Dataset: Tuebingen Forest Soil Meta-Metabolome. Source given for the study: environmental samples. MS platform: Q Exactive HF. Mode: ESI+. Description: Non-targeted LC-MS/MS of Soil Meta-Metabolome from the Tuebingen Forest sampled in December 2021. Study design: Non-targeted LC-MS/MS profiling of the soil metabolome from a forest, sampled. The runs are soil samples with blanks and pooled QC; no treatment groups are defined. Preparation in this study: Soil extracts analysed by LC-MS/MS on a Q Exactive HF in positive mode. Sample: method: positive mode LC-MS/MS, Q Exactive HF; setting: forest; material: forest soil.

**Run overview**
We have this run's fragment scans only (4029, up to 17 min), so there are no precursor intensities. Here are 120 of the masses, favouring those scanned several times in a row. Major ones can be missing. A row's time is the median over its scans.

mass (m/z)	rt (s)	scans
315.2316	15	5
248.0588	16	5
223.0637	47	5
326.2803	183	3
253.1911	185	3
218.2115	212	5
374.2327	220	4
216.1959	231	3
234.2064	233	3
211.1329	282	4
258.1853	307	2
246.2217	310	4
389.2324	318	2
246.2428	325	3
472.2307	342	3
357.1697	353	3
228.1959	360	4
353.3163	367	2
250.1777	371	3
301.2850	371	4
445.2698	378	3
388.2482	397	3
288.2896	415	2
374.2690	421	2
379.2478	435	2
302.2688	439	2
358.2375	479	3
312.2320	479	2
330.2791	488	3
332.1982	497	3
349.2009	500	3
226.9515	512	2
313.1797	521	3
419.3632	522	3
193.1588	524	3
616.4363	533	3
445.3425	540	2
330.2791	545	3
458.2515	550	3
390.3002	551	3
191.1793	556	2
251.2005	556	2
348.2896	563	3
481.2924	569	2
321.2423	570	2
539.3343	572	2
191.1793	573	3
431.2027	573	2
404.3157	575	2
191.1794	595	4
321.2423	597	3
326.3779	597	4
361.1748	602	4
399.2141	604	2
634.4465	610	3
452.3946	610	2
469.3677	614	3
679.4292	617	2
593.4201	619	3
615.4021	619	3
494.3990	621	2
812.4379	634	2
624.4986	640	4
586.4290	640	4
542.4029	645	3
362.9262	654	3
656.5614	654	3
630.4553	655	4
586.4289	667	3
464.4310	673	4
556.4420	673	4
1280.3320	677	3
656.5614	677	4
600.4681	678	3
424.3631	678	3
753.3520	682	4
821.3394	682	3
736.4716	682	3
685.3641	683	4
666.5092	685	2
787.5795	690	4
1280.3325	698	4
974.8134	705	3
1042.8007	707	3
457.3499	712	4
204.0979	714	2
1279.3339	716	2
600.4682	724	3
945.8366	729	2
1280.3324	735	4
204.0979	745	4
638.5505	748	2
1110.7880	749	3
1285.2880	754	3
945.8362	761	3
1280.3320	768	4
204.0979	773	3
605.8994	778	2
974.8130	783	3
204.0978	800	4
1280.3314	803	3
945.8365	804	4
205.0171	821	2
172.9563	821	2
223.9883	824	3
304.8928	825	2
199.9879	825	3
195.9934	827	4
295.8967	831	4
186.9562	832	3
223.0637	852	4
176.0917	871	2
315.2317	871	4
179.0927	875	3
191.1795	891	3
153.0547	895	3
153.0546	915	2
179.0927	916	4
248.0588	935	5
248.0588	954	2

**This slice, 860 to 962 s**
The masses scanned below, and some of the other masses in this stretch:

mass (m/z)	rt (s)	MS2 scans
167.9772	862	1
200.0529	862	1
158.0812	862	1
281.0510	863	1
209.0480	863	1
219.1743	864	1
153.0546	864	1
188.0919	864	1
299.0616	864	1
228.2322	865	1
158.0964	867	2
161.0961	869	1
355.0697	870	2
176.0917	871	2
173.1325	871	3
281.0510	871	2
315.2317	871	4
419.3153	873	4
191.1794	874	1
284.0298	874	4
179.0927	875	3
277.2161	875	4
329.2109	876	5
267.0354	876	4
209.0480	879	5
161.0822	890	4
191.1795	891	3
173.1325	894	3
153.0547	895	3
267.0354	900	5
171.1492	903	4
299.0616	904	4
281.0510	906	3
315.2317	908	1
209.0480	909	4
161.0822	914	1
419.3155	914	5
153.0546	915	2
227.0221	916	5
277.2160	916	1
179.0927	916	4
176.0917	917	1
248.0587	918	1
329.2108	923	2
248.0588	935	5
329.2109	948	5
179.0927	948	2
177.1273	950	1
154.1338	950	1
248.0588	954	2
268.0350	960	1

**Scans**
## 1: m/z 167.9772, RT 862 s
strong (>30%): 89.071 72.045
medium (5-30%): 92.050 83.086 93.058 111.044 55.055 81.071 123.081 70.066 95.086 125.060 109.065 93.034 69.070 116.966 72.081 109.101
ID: No annotation.

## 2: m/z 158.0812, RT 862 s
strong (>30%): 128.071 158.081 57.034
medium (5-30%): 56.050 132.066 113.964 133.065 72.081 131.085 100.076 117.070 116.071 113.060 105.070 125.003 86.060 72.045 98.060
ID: The ion is C7H12NO3+.

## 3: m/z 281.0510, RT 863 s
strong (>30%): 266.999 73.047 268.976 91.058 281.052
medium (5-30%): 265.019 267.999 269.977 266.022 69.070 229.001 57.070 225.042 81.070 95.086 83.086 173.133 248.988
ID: Reads as magnesium adduct ion (MgC8H16NO6Cl+).

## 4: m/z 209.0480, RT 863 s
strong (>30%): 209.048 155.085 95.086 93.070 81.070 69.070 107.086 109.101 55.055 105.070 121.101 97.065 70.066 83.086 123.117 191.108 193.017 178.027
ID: Reads as siloxane background ion. A better scan would help confirm this.

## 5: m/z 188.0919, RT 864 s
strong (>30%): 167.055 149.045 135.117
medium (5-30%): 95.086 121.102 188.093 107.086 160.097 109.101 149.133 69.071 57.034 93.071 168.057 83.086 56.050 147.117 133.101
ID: Reads as siloxane background ion.

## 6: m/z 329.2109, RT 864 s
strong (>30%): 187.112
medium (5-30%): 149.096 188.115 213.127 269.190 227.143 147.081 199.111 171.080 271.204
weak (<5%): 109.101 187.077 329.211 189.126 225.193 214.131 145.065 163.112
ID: Precursor loses C2H4O2 to 269.190. Tentatively methyl 7-oxodehydroabietate, COC(=O)C1(C)CCCC2(C)c3ccc(C(C)C)cc3C(=O)CC12 or a related isomer (C21H28O3, [M+H]+). Class: Prenol lipids.
Structure candidates for C21H28O3 [M+H]+, most likely first: methyl 7-oxodehydroabietate, COC(=O)C1(C)CCCC2(C)c3ccc(C(C)C)cc3C(=O)CC12, p=30% | COC(=O)C1(C)CCCC2(C)c3cc(O)c(C(C)C)cc3C=CC12, p=10% | C=C(C)c1cc(O)cc2c1CCC1C(C)(C(=O)OC)CCCC21C, p=8% | something else, p=52%

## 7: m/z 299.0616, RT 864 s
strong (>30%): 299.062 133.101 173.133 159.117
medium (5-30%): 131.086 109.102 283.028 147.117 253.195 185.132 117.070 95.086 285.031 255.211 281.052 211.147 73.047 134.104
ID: Fragments with one fitting formula: 95.086 C7H11+.

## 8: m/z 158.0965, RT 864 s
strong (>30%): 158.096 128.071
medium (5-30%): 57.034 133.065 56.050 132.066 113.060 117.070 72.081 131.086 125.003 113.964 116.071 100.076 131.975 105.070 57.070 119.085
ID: Precursor loses HCN to 131.086. Fragments with one fitting formula: 131.086 C10H11+, 117.070 C9H9+, 105.070 C8H9+, 57.070 C4H9+.

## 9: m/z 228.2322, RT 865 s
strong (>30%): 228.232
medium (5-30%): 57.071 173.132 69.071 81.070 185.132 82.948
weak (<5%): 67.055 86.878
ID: The ion is C14H30NO+.

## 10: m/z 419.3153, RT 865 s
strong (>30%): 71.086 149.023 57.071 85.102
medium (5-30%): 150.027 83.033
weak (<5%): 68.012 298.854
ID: C26H43O4+; most likely C26H42O4 as [M+H]+. No structure assigned. Class: Benzene and substituted derivatives.

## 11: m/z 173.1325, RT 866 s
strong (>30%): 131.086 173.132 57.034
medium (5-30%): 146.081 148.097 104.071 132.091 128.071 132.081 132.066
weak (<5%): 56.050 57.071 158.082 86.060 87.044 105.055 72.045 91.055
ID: Precursor loses C3H6 to 131.086. Ion formula probably C13H17+. This spectrum alone may not be enough to confirm it.
Structure candidates for C13H18O [M+H-H2O]+, most likely first: 4-(4-propan-2-ylphenyl)but-3-en-2-ol, CC(O)C=Cc1ccc(C(C)C)cc1, p=11% | 2-methyl-3-(4-propan-2-ylphenyl)prop-2-en-1-ol, CC(=Cc1ccc(C(C)C)cc1)CO, p=3% | something else, p=86%

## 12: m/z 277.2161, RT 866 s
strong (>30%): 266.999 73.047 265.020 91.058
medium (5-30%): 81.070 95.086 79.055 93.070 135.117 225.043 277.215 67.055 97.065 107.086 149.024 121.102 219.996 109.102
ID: Reads as siloxane background ion.

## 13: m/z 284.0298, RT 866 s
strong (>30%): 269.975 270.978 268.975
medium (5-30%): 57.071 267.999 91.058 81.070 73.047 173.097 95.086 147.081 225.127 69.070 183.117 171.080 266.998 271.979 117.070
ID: Fragments with one fitting formula: 81.070 C6H9+, 69.070 C5H9+.

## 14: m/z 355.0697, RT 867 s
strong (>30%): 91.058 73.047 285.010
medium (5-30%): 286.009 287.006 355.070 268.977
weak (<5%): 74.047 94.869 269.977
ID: Reads as siloxane background ion.

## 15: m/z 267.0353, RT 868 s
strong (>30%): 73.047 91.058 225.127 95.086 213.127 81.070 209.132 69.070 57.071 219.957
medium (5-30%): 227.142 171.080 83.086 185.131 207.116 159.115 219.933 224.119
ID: Unknown.

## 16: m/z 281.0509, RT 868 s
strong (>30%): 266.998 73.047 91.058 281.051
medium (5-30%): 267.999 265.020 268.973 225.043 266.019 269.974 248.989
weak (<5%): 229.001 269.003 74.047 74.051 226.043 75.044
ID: Reads as siloxane background ion.

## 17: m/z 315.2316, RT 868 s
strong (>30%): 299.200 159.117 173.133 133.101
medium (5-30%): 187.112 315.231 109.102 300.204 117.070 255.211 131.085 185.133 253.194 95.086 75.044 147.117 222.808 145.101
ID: Precursor loses C2H4O2 to 255.211. Tentatively Methyl dehydroabietate, COC(=O)C1(C)CCCC2(C)c3ccc(C(C)C)cc3CCC12 or a related isomer (C21H30O2, [M+H]+). Class: Prenol lipids.
Structure candidates for C21H30O2 [M+H]+, most likely first: Methyl dehydroabietate, COC(=O)C1(C)CCCC2(C)c3ccc(C(C)C)cc3CCC12, p=27% | something else, p=73%

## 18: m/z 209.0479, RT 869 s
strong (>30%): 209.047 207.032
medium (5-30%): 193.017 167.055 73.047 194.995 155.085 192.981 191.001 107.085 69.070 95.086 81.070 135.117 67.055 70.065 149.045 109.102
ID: Reads as siloxane background ion. A better scan would help confirm this.

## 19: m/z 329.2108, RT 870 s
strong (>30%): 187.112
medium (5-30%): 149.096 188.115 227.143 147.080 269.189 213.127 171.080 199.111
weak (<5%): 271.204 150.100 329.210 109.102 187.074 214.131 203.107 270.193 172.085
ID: Tentatively methyl 7-oxodehydroabietate, COC(=O)C1(C)CCCC2(C)c3ccc(C(C)C)cc3C(=O)CC12 or a related isomer (C21H28O3, [M+H]+). Class: Prenol lipids.
Structure candidates for C21H28O3 [M+H]+, most likely first: methyl 7-oxodehydroabietate, COC(=O)C1(C)CCCC2(C)c3ccc(C(C)C)cc3C(=O)CC12, p=30% | COC(=O)C1(C)CCCC2(C)c3cc(O)c(C(C)C)cc3C=CC12, p=10% | C=C(C)c1cc(O)cc2c1CCC1C(C)(C(=O)OC)CCCC21C, p=8% | something else, p=52%

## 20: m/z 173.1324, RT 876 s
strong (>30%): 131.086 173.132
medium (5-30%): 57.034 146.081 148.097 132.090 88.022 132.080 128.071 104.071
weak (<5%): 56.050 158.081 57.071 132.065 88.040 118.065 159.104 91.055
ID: The ion is C13H17+. May be an in-source fragment.

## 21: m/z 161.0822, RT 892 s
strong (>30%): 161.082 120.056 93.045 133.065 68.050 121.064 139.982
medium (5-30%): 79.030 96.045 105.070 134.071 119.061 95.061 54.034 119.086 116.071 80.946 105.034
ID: The ion is C8H9N4+.

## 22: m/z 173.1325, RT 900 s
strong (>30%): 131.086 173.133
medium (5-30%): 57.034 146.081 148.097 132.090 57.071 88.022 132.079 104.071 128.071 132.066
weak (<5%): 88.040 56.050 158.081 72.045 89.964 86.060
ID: The ion is C13H17+. May be an in-source fragment.

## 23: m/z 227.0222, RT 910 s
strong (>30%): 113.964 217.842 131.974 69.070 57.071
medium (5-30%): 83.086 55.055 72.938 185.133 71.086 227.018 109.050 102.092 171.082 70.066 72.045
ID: Fragments with one fitting formula: 109.050 C3H9O4+, 69.070 C5H9+.

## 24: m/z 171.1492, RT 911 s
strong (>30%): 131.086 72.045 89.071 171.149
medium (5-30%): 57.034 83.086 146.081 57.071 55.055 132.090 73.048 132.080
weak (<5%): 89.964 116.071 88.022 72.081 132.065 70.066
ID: C9H19N2O+; most likely C9H18N2O as [M+H]+. No structure assigned.

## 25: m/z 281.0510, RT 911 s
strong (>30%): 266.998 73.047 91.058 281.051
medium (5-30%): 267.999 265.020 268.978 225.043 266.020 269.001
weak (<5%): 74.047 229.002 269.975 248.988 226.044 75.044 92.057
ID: Reads as siloxane background ion.

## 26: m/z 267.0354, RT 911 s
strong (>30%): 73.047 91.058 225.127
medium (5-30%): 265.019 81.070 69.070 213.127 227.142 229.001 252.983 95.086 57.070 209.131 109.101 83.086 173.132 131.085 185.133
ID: No confident match or formula.

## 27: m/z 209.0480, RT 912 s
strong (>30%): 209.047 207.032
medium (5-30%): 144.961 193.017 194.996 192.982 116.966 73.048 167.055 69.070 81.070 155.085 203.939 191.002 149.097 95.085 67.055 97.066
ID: Fragments with one fitting formula: 81.070 C6H9+, 69.070 C5H9+.

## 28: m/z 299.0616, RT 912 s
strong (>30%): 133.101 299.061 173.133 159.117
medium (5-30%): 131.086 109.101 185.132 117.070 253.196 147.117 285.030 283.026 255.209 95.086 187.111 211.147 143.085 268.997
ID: Fragments with one fitting formula: 95.086 C7H11+.

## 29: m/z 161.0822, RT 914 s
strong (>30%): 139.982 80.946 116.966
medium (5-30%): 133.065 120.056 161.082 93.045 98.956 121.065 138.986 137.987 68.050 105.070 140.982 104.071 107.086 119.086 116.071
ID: The ion is C8H9N4+. A better scan would help confirm this. Some main peaks are unassigned, so the spectrum may be mixed.

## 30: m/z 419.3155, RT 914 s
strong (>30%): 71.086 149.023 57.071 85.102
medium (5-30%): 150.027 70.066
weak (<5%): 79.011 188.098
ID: C26H43O4+; most likely C26H42O4 as [M+H]+. No structure assigned. Class: Benzene and substituted derivatives.

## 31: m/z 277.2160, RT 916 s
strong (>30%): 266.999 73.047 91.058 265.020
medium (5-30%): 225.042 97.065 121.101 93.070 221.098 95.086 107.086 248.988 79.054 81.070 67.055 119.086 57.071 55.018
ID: Reads as siloxane background ion.

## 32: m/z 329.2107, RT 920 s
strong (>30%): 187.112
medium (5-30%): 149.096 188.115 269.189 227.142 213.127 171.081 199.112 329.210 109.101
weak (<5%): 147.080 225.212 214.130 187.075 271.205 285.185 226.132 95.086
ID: Precursor loses C2H4O2 to 269.189. Tentatively methyl 7-oxodehydroabietate, COC(=O)C1(C)CCCC2(C)c3ccc(C(C)C)cc3C(=O)CC12 or a related isomer (C21H28O3, [M+H]+). Class: Prenol lipids.
Structure candidates for C21H28O3 [M+H]+, most likely first: methyl 7-oxodehydroabietate, COC(=O)C1(C)CCCC2(C)c3ccc(C(C)C)cc3C(=O)CC12, p=30% | COC(=O)C1(C)CCCC2(C)c3cc(O)c(C(C)C)cc3C=CC12, p=10% | C=C(C)c1cc(O)cc2c1CCC1C(C)(C(=O)OC)CCCC21C, p=8% | something else, p=52%

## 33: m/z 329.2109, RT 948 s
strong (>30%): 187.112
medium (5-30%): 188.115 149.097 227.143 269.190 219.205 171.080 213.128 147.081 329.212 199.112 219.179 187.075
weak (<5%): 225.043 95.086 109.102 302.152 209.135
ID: Precursor loses C2H4O2 to 269.190. Tentatively methyl 7-oxodehydroabietate, COC(=O)C1(C)CCCC2(C)c3ccc(C(C)C)cc3C(=O)CC12 or a related isomer (C21H28O3, [M+H]+). Class: Prenol lipids.
Structure candidates for C21H28O3 [M+H]+, most likely first: methyl 7-oxodehydroabietate, COC(=O)C1(C)CCCC2(C)c3ccc(C(C)C)cc3C(=O)CC12, p=30% | COC(=O)C1(C)CCCC2(C)c3cc(O)c(C(C)C)cc3C=CC12, p=10% | C=C(C)c1cc(O)cc2c1CCC1C(C)(C(=O)OC)CCCC21C, p=8% | something else, p=52%

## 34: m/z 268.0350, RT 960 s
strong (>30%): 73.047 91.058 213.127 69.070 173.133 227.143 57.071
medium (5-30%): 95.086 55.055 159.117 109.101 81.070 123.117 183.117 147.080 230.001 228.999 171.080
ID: No confident match or formula.

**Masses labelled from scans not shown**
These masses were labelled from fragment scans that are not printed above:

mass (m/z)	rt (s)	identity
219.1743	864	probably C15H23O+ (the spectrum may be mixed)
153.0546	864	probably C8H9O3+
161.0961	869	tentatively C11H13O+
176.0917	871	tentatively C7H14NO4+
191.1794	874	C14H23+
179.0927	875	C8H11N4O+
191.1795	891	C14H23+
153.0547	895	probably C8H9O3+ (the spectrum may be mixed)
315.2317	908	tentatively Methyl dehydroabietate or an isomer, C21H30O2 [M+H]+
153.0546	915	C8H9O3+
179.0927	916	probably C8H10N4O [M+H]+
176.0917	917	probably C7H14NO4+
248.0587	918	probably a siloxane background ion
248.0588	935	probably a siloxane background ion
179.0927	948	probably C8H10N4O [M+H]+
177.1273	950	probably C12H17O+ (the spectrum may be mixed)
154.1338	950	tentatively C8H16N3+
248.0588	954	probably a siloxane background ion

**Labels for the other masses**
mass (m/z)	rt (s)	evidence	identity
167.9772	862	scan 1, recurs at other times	unknown (perhaps background, or a peak's tail)
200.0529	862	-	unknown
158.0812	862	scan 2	C7H12NO3+
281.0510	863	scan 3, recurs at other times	probably a magnesium adduct ion (perhaps background, or a peak's tail)
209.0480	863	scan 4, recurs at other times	probably a siloxane background ion (perhaps background, or a peak's tail)
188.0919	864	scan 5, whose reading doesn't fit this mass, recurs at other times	unknown (perhaps background, or a peak's tail)
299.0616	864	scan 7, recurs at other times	unknown (perhaps background, or a peak's tail)
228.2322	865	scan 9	C14H30NO+
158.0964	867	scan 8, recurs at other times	unknown (perhaps background, or a peak's tail)
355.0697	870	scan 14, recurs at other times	probably a siloxane background ion (perhaps background, or a peak's tail)
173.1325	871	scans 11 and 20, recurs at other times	tentatively C13H17+ (perhaps background, or a peak's tail)
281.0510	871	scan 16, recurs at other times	probably a siloxane background ion (perhaps background, or a peak's tail)
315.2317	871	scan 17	tentatively Methyl dehydroabietate or an isomer, C21H30O2 [M+H]+
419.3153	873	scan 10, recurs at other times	probably C26H42O4 [M+H]+ (perhaps background, or a peak's tail)
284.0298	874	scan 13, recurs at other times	unknown (perhaps background, or a peak's tail)
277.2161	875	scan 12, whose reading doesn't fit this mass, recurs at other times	unknown (perhaps background, or a peak's tail)
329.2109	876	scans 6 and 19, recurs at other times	tentatively methyl 7-oxodehydroabietate or an isomer, C21H28O3 [M+H]+ (perhaps background, or a peak's tail)
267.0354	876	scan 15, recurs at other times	unknown (perhaps background, or a peak's tail)
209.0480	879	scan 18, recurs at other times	probably a siloxane background ion (perhaps background, or a peak's tail)
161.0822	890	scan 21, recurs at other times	C8H9N4+ (perhaps background, or a peak's tail)
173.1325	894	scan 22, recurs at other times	probably C13H17+ (perhaps background, or a peak's tail)
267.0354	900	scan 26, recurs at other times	unknown (perhaps background, or a peak's tail)
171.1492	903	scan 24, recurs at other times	probably C9H18N2O [M+H]+ (perhaps background, or a peak's tail)
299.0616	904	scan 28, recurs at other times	unknown (perhaps background, or a peak's tail)
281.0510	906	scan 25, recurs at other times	probably a siloxane background ion (perhaps background, or a peak's tail)
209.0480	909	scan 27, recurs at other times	unknown (perhaps background, or a peak's tail)
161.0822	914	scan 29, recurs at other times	probably C8H9N4+ (the spectrum may be mixed) (perhaps background, or a peak's tail)
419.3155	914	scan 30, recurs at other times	probably C26H42O4 [M+H]+ (perhaps background, or a peak's tail)
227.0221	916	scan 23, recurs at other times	unknown (perhaps background, or a peak's tail)
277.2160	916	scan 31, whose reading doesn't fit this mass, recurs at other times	unknown (perhaps background, or a peak's tail)
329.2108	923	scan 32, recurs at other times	tentatively methyl 7-oxodehydroabietate or an isomer, C21H28O3 [M+H]+ (perhaps background, or a peak's tail)
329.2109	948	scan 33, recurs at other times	tentatively methyl 7-oxodehydroabietate or an isomer, C21H28O3 [M+H]+ (perhaps background, or a peak's tail)
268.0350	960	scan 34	unknown